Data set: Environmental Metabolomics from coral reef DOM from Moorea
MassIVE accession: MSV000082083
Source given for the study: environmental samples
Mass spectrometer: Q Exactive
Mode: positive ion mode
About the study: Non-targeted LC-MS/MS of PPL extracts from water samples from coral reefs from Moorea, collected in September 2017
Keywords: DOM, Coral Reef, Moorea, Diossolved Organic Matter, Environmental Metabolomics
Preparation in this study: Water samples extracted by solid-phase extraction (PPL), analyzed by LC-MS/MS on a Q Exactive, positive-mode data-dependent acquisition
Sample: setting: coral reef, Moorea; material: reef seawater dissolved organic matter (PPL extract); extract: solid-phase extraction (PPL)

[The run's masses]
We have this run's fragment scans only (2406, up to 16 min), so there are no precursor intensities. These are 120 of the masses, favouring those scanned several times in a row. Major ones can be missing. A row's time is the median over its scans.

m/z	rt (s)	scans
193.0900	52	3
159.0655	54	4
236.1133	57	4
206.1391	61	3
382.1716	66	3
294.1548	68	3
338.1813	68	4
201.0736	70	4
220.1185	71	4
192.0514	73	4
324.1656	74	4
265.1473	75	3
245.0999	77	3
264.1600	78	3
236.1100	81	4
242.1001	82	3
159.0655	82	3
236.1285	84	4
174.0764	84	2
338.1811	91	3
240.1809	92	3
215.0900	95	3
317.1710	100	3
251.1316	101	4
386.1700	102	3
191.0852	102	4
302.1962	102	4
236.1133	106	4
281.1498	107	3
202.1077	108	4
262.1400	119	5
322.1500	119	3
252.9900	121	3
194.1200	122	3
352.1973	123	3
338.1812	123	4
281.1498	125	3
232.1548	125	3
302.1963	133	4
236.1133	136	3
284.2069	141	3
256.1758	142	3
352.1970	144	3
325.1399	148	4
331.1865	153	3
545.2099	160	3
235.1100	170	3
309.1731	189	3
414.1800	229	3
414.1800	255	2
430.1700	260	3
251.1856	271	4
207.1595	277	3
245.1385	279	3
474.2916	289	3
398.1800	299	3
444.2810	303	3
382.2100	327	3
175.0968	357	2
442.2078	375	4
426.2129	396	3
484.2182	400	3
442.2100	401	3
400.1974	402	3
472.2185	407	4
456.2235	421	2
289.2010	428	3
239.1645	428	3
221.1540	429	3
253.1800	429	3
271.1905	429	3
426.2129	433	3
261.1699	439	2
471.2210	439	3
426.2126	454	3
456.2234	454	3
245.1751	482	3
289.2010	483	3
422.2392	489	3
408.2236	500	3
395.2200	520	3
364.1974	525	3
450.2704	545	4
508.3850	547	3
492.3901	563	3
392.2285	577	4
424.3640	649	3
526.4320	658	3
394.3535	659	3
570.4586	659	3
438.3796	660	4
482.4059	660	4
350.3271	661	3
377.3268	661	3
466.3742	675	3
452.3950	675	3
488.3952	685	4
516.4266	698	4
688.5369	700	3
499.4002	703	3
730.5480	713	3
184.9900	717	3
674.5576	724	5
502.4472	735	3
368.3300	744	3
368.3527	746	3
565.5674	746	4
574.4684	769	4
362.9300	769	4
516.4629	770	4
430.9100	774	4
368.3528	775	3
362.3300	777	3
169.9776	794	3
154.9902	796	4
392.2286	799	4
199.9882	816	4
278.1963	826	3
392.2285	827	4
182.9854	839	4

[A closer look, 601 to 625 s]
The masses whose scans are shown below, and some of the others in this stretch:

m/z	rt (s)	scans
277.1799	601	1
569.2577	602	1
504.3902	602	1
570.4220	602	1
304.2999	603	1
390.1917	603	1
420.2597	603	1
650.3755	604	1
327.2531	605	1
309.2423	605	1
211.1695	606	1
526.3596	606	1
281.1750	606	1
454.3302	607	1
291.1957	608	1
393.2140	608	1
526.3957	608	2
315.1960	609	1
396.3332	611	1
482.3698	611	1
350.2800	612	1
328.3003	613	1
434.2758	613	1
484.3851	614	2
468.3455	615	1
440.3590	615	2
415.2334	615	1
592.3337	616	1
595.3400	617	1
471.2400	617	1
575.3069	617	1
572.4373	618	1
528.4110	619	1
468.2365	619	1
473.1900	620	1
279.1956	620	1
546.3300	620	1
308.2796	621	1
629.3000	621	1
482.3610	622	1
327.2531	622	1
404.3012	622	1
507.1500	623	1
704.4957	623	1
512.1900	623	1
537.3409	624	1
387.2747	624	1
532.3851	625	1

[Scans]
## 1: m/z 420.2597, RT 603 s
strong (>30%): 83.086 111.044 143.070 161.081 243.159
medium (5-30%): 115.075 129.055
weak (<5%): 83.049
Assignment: C20H38NO8+; most likely C20H34O8 as [M+NH4]+. No structure assigned. (p = 1.00).
Assigned peaks:
  83.049 C5H7O+
  83.086 C6H11+
  111.044 C6H7O2+
  115.075 C6H11O2+
  129.055 C6H9O3+
  143.070 C7H11O3+
  161.081 C7H13O4+
  243.159 C13H23O4+

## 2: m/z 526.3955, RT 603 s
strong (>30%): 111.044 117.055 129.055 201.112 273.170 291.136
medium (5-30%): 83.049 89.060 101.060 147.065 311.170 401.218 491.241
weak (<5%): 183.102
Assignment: C26H56NO9+; most likely C26H52O9 as [M+NH4]+. No structure assigned. A better scan would help confirm this. (p = 0.83).
Assigned peaks:
  83.049 C5H7O+
  89.060 C4H9O2+
  101.060 C5H9O2+
  111.044 C6H7O2+
  117.055 C5H9O3+
  129.055 C6H9O3+
  147.065 C6H11O4+
  183.102 C10H15O3+
  201.112 C10H17O4+
  273.170 C14H25O5+
  311.170 C13H27O8+

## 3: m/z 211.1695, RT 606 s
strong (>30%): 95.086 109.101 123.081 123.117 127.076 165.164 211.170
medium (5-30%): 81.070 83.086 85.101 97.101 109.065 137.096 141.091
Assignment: C13H23O2+; most likely C13H22O2 as [M+H]+. No structure assigned. (p = 0.99).
Assigned peaks:
  81.070 C6H9+
  83.086 C6H11+
  85.101 C6H13+
  95.086 C7H11+
  97.101 C7H13+
  109.065 C7H9O+
  109.101 C8H13+
  123.081 C8H11O+
  123.117 C9H15+
  127.076 C7H11O2+
  137.096 C9H13O+
  141.091 C8H13O2+
  165.164 C12H21+
  211.170 C13H23O2+ (precursor)

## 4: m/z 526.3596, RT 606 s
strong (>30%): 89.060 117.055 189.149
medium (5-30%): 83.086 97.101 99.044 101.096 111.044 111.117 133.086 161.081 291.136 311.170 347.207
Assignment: C25H52NO10+; most likely C25H48O10 as [M+NH4]+. No structure assigned. (p = 0.90).
Assigned peaks:
  83.086 C6H11+
  89.060 C4H9O2+
  97.101 C7H13+
  99.044 C5H7O2+
  101.096 C6H13O+
  111.044 C6H7O2+
  111.117 C8H15+
  117.055 C5H9O3+
  133.086 C6H13O3+
  161.081 C7H13O4+
  189.149 C10H21O3+
  311.170 C13H27O8+
Ranked candidates for C25H48O10 [M+NH4]+:
  17% bis[2-[2-(2-butoxyethoxy)ethoxy]ethyl] pentanedioate, CCCCOCCOCCOCCOC(=O)CCCC(=O)OCCOCCOCCOCCCC
  83% something else

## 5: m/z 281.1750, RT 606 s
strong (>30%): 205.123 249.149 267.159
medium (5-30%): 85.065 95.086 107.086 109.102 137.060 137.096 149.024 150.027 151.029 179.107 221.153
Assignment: C16H25O4+; most likely C16H24O4 as [M+H]+. No structure assigned. (p = 0.94).
Assigned peaks:
  85.065 C5H9O+
  95.086 C7H11+
  107.086 C8H11+
  109.102 C8H13+
  137.060 C8H9O2+
  137.096 C9H13O+
  149.024 C8H5O3+
  179.107 C11H15O2+
  205.123 C13H17O2+
  221.153 C14H21O2+
  249.149 C15H21O3+
  267.159 C15H23O4+

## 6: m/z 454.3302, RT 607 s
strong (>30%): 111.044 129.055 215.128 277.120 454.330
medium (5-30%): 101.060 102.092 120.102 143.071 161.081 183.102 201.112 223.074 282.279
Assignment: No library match. Formula candidates: C22H49NO6P+ 0.64. Top candidate: [M+H]+ of C22H48NO6P. Assuming C22H49NO6P+: assigned ions: 282.279 C18H36NO+, 223.074 C8H16O5P+, 183.102 C10H15O3+, 143.071 C7H11O3+, 129.055 C6H9O3+, 120.102 C5H14NO2+, 111.044 C6H7O2+, 102.092 C5H12NO+, 101.060 C5H9O2+.

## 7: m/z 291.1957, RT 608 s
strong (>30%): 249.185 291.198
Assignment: Composition C18H27O3+; not identified further. (p = 1.00).
Assigned peaks:
  249.185 C16H25O2+
  291.198 C18H27O3+ (precursor)

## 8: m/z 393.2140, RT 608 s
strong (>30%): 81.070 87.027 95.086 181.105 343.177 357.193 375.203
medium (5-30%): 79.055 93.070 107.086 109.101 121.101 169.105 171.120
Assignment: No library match. Formula candidates: C19H29N4O5+ 0.49. Losses from the precursor: H2O to 375.203, 2 H2O to 357.193. Small ions: 121.101 C9H13+, 109.101 C8H13+, 107.086 C8H11+, 95.086 C7H11+, 93.070 C7H9+, 81.070 C6H9+, 79.055 C6H7+.

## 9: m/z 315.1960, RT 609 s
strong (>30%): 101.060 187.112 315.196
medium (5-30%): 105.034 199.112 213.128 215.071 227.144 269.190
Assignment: C20H26O3, [M+H]+: 1,4a-dimethyl-9-oxo-7-propan-2-yl-3,4,10,10a-tetrahydro-2H-phenanthrene-1-carboxylic acid or an isomer (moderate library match). C1(C)(C(=O)O)CCCC2(C)c3ccc(C(C)C)cc3C(=O)CC12.
Assigned peaks:
  187.112 C13H15O+
  199.112 C14H15O+
  213.128 C15H17O+
  227.144 C16H19O+
  269.190 C19H25O+
  315.196 C20H27O3+ (precursor)

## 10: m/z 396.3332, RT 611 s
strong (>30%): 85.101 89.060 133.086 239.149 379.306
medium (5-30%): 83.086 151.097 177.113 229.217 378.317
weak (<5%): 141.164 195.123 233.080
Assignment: C20H46NO6+; most likely C20H42O6 as [M+NH4]+. No structure assigned. (p = 0.95).
Assigned peaks:
  83.086 C6H11+
  85.101 C6H13+
  89.060 C4H9O2+
  133.086 C6H13O3+
  141.164 C10H21+
  151.097 C6H15O4+
  177.113 C8H17O4+
  195.123 C8H19O5+
  239.149 C10H23O6+
  379.306 C20H43O6+
Ranked candidates for C20H42O6 [M+NH4]+:
  52% 2-[2-[2-[2-(2-decoxyethoxy)ethoxy]ethoxy]ethoxy]ethanol, CCCCCCCCCCOCCOCCOCCOCCOCCO
  6% CCCCC(C)CCCCOCCOCCOCCOCCOCCO
  5% CCCCCCC(C)CCOCCOCCOCCOCCOCCO
  4% CC(C)CCCCCCCOCCOCCOCCOCCOCCO
  4% CCCCCC(C)CCCOCCOCCOCCOCCOCCO
  29% something else

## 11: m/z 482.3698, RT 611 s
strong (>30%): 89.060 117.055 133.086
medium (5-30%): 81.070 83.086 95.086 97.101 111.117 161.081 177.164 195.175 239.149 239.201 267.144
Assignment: C24H52NO8+; most likely C24H48O8 as [M+NH4]+. No structure assigned. (p = 0.96).
Assigned peaks:
  81.070 C6H9+
  83.086 C6H11+
  89.060 C4H9O2+
  95.086 C7H11+
  97.101 C7H13+
  111.117 C8H15+
  117.055 C5H9O3+
  133.086 C6H13O3+
  161.081 C7H13O4+
  177.164 C13H21+
  195.175 C13H23O+
  239.149 C10H23O6+
  239.201 C15H27O2+
  267.144 C11H23O7+

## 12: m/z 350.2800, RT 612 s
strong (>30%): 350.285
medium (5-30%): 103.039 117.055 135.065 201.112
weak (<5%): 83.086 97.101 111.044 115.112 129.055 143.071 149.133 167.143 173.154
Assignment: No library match. Formula: undetermined. Small ions: 173.154 C10H21O2+, 167.143 C11H19O+, 149.133 C11H17+, 143.071 C7H11O3+, 135.065 C5H11O4+, 129.055 C6H9O3+, 117.055 C5H9O3+, 115.112 C7H15O+, 111.044 C6H7O2+, 103.039 C4H7O3+, 97.101 C7H13+, 83.086 C6H11+.

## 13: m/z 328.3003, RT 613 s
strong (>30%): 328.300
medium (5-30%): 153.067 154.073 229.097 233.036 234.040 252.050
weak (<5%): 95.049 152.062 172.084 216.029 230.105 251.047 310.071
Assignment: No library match. Formula: undetermined. Small ions: 95.049 C6H7O+.

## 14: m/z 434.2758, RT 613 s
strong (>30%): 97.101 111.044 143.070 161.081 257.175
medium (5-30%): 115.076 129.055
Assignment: Best ion formula, uncertain: C21H40NO8+. This ion alone may not settle the call. (p = 0.76).
Assigned peaks:
  97.101 C7H13+
  111.044 C6H7O2+
  115.076 C6H11O2+
  129.055 C6H9O3+
  143.070 C7H11O3+
  161.081 C7H13O4+
  257.175 C14H25O4+

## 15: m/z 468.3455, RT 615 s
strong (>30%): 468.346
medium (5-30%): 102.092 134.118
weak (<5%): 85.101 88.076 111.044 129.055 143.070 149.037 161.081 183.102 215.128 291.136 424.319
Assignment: Best ion formula, uncertain: C23H51NO6P+. (p = 0.63).
Assigned peaks:
  85.101 C6H13+
  88.076 C4H10NO+
  102.092 C5H12NO+
  111.044 C6H7O2+
  129.055 C6H9O3+
  134.118 C6H16NO2+
  143.070 C7H11O3+
  149.037 C5H10O3P+
  183.102 C10H15O3+
  424.319 C21H47NO5P+
  468.346 C23H51NO6P+ (precursor)

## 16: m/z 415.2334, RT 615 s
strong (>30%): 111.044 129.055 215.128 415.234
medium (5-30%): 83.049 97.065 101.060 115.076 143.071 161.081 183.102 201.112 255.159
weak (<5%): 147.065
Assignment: Composition C21H35O8+; not identified further. (p = 0.96).
Assigned peaks:
  83.049 C5H7O+
  97.065 C6H9O+
  101.060 C5H9O2+
  111.044 C6H7O2+
  115.076 C6H11O2+
  129.055 C6H9O3+
  143.071 C7H11O3+
  147.065 C6H11O4+
  161.081 C7H13O4+
  183.102 C10H15O3+
  201.112 C10H17O4+
  215.128 C11H19O4+
  255.159 C14H23O4+
  415.234 C21H35O8+ (precursor)

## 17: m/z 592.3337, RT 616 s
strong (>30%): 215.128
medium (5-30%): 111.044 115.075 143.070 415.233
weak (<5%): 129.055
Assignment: C28H50NO12+; most likely C28H46O12 as [M+NH4]+. No structure assigned. (p = 0.98).
Assigned peaks:
  111.044 C6H7O2+
  115.075 C6H11O2+
  129.055 C6H9O3+
  143.070 C7H11O3+
  215.128 C11H19O4+
  415.233 C21H35O8+

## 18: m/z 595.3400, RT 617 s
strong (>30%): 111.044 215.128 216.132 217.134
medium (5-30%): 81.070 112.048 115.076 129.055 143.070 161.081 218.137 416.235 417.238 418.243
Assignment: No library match. Formula: undetermined. Small ions: 161.081 C7H13O4+, 143.070 C7H11O3+, 129.055 C6H9O3+, 115.076 C6H11O2+, 111.044 C6H7O2+, 81.070 C6H9+.

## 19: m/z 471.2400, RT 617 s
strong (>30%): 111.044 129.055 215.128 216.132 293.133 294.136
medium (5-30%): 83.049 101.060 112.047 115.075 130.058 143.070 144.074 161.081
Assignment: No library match. Formula: undetermined. Small ions: 161.081 C7H13O4+, 143.070 C7H11O3+, 129.055 C6H9O3+, 115.075 C6H11O2+, 111.044 C6H7O2+, 101.060 C5H9O2+, 83.049 C5H7O+.

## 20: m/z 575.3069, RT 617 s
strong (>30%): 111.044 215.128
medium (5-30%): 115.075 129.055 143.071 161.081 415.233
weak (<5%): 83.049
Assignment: Appears at about the same time as scan 17, and the two masses fit one molecule, C28H46O12, as [M+NH4]+ there and [M+H]+ here. So this ion is probably C28H47O12+.
Assigned peaks:
  83.049 C5H7O+
  111.044 C6H7O2+
  115.075 C6H11O2+
  129.055 C6H9O3+
  143.071 C7H11O3+
  161.081 C7H13O4+
  215.128 C11H19O4+
  415.233 C21H35O8+

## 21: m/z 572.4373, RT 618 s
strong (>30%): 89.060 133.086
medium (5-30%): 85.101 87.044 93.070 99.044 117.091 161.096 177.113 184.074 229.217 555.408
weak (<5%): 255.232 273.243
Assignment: C28H62NO10+; most likely C28H58O10 as [M+NH4]+. No structure assigned. (p = 0.93).
Assigned peaks:
  85.101 C6H13+
  87.044 C4H7O2+
  89.060 C4H9O2+
  93.070 C7H9+
  99.044 C5H7O2+
  117.091 C6H13O2+
  133.086 C6H13O3+
  161.096 C11H13O+
  177.113 C8H17O4+
  229.217 C14H29O2+
  255.232 C16H31O2+
  273.243 C16H33O3+
Ranked candidates for C28H58O10 [M+NH4]+:
  46% CCCCCCCCCCOCCOCCOCCOCCOCCOCCOCCOCCOCCO
  5% CC(C)CCCCCCCOCCOCCOCCOCCOCCOCCOCCOCCOCCO
  49% something else

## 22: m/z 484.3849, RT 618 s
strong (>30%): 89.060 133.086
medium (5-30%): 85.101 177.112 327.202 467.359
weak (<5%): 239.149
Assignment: [M+NH4]+ of C24H50O8; a weak lead is CCCCCCCCCCOCCOCCOCCOCCOCCOCCOCCO or something close to it. (p = 0.65).
Assigned peaks:
  85.101 C6H13+
  89.060 C4H9O2+
  133.086 C6H13O3+
  177.112 C8H17O4+
  239.149 C10H23O6+
  327.202 C14H31O8+
  467.359 C24H51O8+

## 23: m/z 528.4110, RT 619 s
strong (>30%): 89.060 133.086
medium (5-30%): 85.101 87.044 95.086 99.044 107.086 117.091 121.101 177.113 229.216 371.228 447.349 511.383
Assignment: C26H58NO9+; most likely C26H54O9 as [M+NH4]+. No structure assigned. (p = 0.98). Class: Organooxygen compounds.
Assigned peaks:
  85.101 C6H13+
  87.044 C4H7O2+
  89.060 C4H9O2+
  95.086 C7H11+
  99.044 C5H7O2+
  107.086 C8H11+
  117.091 C6H13O2+
  121.101 C9H13+
  133.086 C6H13O3+
  177.113 C8H17O4+
  229.216 C14H29O2+
  371.228 C16H35O9+
  511.383 C26H55O9+
Ranked candidates for C26H54O9 [M+NH4]+:
  46% CCCCCCCCCCOCCOCCOCCOCCOCCOCCOCCOCCO
  5% CC(C)CCCCCCCOCCOCCOCCOCCOCCOCCOCCOCCO
  49% something else

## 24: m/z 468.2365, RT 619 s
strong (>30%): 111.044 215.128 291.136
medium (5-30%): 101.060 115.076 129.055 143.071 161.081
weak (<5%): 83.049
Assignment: Best ion formula, uncertain: C21H39ClNO8+. A better scan would help confirm this. (p = 0.69).
Assigned peaks:
  83.049 C5H7O+
  101.060 C5H9O2+
  111.044 C6H7O2+
  115.076 C6H11O2+
  129.055 C6H9O3+
  143.071 C7H11O3+
  161.081 C7H13O4+
  215.128 C11H19O4+
  291.136 C14H24ClO4+

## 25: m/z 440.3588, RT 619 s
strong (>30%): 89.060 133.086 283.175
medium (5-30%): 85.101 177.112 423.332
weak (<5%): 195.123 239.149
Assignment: C22H50NO7+; most likely C22H46O7 as [M+NH4]+. No structure assigned. (p = 0.99).
Assigned peaks:
  85.101 C6H13+
  89.060 C4H9O2+
  133.086 C6H13O3+
  177.112 C8H17O4+
  195.123 C8H19O5+
  239.149 C10H23O6+
  283.175 C12H27O7+
  423.332 C22H47O7+
Ranked candidates for C22H46O7 [M+NH4]+:
  45% CCCCCCCCCCOCCOCCOCCOCCOCCOCCO
  6% CC(C)CCCCCCCOCCOCCOCCOCCOCCOCCO
  49% something else

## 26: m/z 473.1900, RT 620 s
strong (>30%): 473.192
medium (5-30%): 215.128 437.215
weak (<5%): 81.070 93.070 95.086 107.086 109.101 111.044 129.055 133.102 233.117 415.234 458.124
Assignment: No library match. Formula: undetermined. Small ions: 133.102 C10H13+, 129.055 C6H9O3+, 111.044 C6H7O2+, 109.101 C8H13+, 107.086 C8H11+, 95.086 C7H11+, 93.070 C7H9+, 81.070 C6H9+.

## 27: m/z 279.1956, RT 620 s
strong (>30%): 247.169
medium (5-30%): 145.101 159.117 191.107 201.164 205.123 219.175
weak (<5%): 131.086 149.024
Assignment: Composition C17H27O3+; not identified further. (p = 1.00).
Assigned peaks:
  131.086 C10H11+
  145.101 C11H13+
  159.117 C12H15+
  191.107 C12H15O2+
  201.164 C15H21+
  205.123 C13H17O2+
  219.175 C15H23O+
  247.169 C16H23O2+

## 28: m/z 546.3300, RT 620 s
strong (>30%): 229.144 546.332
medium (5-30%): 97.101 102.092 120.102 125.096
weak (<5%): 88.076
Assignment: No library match. Formula candidates: C27H48NO10+ 0.17. Small ions: 125.096 C8H13O+, 120.102 C5H14NO2+, 102.092 C5H12NO+, 97.101 C7H13+.

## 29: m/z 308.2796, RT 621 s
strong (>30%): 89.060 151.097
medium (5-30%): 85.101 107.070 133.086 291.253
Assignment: [M+NH4]+ of C16H34O4; a weak lead is 2-[2-(2-decoxyethoxy)ethoxy]ethanol, CCCCCCCCCCOCCOCCOCCO or something close to it. (p = 0.56).
Assigned peaks:
  85.101 C6H13+
  107.070 C4H11O3+
  151.097 C6H15O4+
  291.253 C16H35O4+

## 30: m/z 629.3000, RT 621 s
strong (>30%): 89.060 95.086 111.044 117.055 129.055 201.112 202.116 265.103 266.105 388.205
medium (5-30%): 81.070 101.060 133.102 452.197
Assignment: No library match. Formula: undetermined. Small ions: 133.102 C10H13+, 129.055 C6H9O3+, 117.055 C5H9O3+, 111.044 C6H7O2+, 101.060 C5H9O2+, 95.086 C7H11+, 89.060 C4H9O2+, 81.070 C6H9+. Possible markers: 89.060 (polyethylene glycol unit).

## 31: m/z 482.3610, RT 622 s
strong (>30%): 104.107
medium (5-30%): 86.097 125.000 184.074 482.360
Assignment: Likely the lipid LPC O-16:0 (C24H52NO6P, [M+H]+). (p = 0.84).
Assigned peaks:
  86.097 C5H12N+
  104.107 C5H14NO+
  125.000 C2H6O4P+
  184.074 C5H15NO4P+
  482.360 C24H53NO6P+ (precursor)

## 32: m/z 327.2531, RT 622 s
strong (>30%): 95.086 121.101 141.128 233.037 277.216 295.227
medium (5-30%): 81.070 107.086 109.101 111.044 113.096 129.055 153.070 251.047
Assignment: C19H35O4+; most likely C19H34O4 as [M+H]+. No structure assigned. (p = 0.93). Class: Fatty Acyls.
Assigned peaks:
  81.070 C6H9+
  95.086 C7H11+
  107.086 C8H11+
  109.101 C8H13+
  111.044 C6H7O2+
  113.096 C7H13O+
  121.101 C9H13+
  129.055 C6H9O3+
  141.128 C9H17O+
  277.216 C18H29O2+
  295.227 C18H31O3+
Ranked candidates for C19H34O4 [M+H]+:
  22% methyl 9,12-dioxooctadecanoate, CCCCCCC(=O)CCC(=O)CCCCCCCC(=O)OC
  3% methyl 8,11-dioxooctadecanoate, CCCCCCCC(=O)CCC(=O)CCCCCCC(=O)OC
  75% something else

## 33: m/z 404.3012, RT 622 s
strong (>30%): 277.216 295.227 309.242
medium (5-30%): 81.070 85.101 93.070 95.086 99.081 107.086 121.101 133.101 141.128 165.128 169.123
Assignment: C21H42NO6+; most likely C21H38O6 as [M+NH4]+. No structure assigned. (p = 0.98).
Assigned peaks:
  81.070 C6H9+
  85.101 C6H13+
  93.070 C7H9+
  95.086 C7H11+
  99.081 C6H11O+
  107.086 C8H11+
  121.101 C9H13+
  133.101 C10H13+
  141.128 C9H17O+
  165.128 C11H17O+
  169.123 C10H17O2+
  277.216 C18H29O2+
  295.227 C18H31O3+
  309.242 C19H33O3+

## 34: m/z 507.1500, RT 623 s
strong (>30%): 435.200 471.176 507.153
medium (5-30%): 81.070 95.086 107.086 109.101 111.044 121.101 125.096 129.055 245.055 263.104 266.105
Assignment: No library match. Formula: undetermined. Small ions: 129.055 C6H9O3+, 125.096 C8H13O+, 121.101 C9H13+, 111.044 C6H7O2+, 109.101 C8H13+, 107.086 C8H11+, 95.086 C7H11+, 81.070 C6H9+.

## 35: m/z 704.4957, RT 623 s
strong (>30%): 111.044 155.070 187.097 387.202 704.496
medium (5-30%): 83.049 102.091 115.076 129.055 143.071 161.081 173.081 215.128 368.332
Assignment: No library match. Formula candidates: C37H70NO11+ 0.77. Assuming C37H70NO11+: peaks explained: 387.202 C19H31O8+, 368.332 C26H42N+, 215.128 C11H19O4+, 187.097 C9H15O4+, 173.081 C8H13O4+, 161.081 C7H13O4+, 155.070 C8H11O3+, 143.071 C7H11O3+, 129.055 C6H9O3+, 115.076 C6H11O2+, 111.044 C6H7O2+, 83.049 C5H7O+.

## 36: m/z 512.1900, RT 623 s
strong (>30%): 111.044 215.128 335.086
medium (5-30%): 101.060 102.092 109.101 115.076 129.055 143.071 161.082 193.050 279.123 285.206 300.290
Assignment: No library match. Formula candidates: C20H35NO12P+ 0.52. Assuming C20H35NO12P+: assigned product ions: 285.206 C16H29O4+, 279.123 C15H19O5+, 215.128 C11H19O4+, 193.050 C10H9O4+, 161.082 C7H13O4+, 143.071 C7H11O3+, 129.055 C6H9O3+, 115.076 C6H11O2+, 111.044 C6H7O2+, 109.101 C8H13+, 101.060 C5H9O2+.

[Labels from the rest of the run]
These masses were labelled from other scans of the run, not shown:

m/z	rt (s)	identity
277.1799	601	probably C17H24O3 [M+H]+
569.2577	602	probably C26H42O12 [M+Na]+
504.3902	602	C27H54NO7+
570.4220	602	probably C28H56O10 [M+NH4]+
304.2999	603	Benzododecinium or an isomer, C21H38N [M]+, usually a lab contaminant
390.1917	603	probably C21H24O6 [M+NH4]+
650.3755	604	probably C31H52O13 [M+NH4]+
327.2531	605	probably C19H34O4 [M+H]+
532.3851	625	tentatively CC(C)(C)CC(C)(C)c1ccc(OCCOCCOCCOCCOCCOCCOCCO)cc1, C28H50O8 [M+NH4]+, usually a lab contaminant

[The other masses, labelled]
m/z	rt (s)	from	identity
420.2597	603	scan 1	probably C20H34O8 [M+NH4]+
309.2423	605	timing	probably [M+H-H2O]+ of the molecule that gives 327.2531 (C19H34O4)
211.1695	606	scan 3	probably C13H22O2 [M+H]+
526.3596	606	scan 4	probably C25H48O10 [M+NH4]+
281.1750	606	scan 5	probably C16H24O4 [M+H]+
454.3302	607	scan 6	unassigned
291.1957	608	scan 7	C18H27O3+
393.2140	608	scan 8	unassigned
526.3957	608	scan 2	probably C26H52O9 [M+NH4]+
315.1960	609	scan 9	tentatively 1,4a-dimethyl-9-oxo-7-propan-2-yl-3,4,10,10a-tetrahydro-2H-phenanthrene-1-carboxylic acid or an isomer, C20H26O3 [M+H]+
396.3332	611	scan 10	probably C20H42O6 [M+NH4]+, in a PEG-type series, so probably a contaminant
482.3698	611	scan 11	probably C24H48O8 [M+NH4]+
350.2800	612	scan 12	unassigned
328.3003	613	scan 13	unassigned
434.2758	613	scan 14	tentatively C21H40NO8+
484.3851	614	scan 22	tentatively CCCCCCCCCCOCCOCCOCCOCCOCCOCCOCCO or an isomer, C24H50O8 [M+NH4]+, usually a lab contaminant
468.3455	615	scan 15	tentatively C23H51NO6P+
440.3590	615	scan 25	probably C22H46O7 [M+NH4]+, in a PEG-type series, so probably a contaminant
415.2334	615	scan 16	C21H35O8+
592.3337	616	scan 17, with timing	probably [M+NH4]+ of the molecule that gives 575.3069 (C28H46O12)
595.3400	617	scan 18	unassigned
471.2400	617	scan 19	unassigned
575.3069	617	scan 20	probably C28H46O12 [M+H]+
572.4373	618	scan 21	probably C28H58O10 [M+NH4]+, in a PEG-type series, so probably a contaminant
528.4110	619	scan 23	probably C26H54O9 [M+NH4]+, in a PEG-type series, so probably a contaminant
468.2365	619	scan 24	tentatively C21H39ClNO8+
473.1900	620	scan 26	unassigned
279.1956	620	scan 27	C17H27O3+
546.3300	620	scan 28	unassigned
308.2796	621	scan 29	tentatively 2-[2-(2-decoxyethoxy)ethoxy]ethanol or an isomer, C16H34O4 [M+NH4]+, usually a lab contaminant
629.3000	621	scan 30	unassigned
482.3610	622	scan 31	likely LPC O-16:0, C24H52NO6P [M+H]+
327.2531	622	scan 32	probably C19H34O4 [M+H]+
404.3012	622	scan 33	probably C21H38O6 [M+NH4]+
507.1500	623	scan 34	unassigned
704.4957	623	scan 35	unassigned
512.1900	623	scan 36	unassigned
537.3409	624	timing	probably [M+Na]+ of the molecule that gives 532.3851 (C28H50O8), usually a lab contaminant
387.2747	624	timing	probably [M+H]+ of the molecule that gives 404.3012 (C21H38O6)

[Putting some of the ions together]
- At 605 s, 2 masses probably come from one molecule, C19H34O4: 327.2531 [M+H]+ and 309.2423 [M+H-H2O]+.
- At 617 s, 2 masses probably come from one molecule, C28H46O12: 575.3069 [M+H]+ and 592.3337 [M+NH4]+.
- At 622 s, 2 masses probably come from one molecule, C21H38O6: 404.3012 [M+NH4]+ and 387.2747 [M+H]+.
- At 625 s, 2 masses probably come from one molecule, tentatively CC(C)(C)CC(C)(C)c1ccc(OCCOCCOCCOCCOCCOCCOCCO)cc1 (C28H50O8), usually a lab contaminant: 532.3851 [M+NH4]+ and 537.3409 [M+Na]+.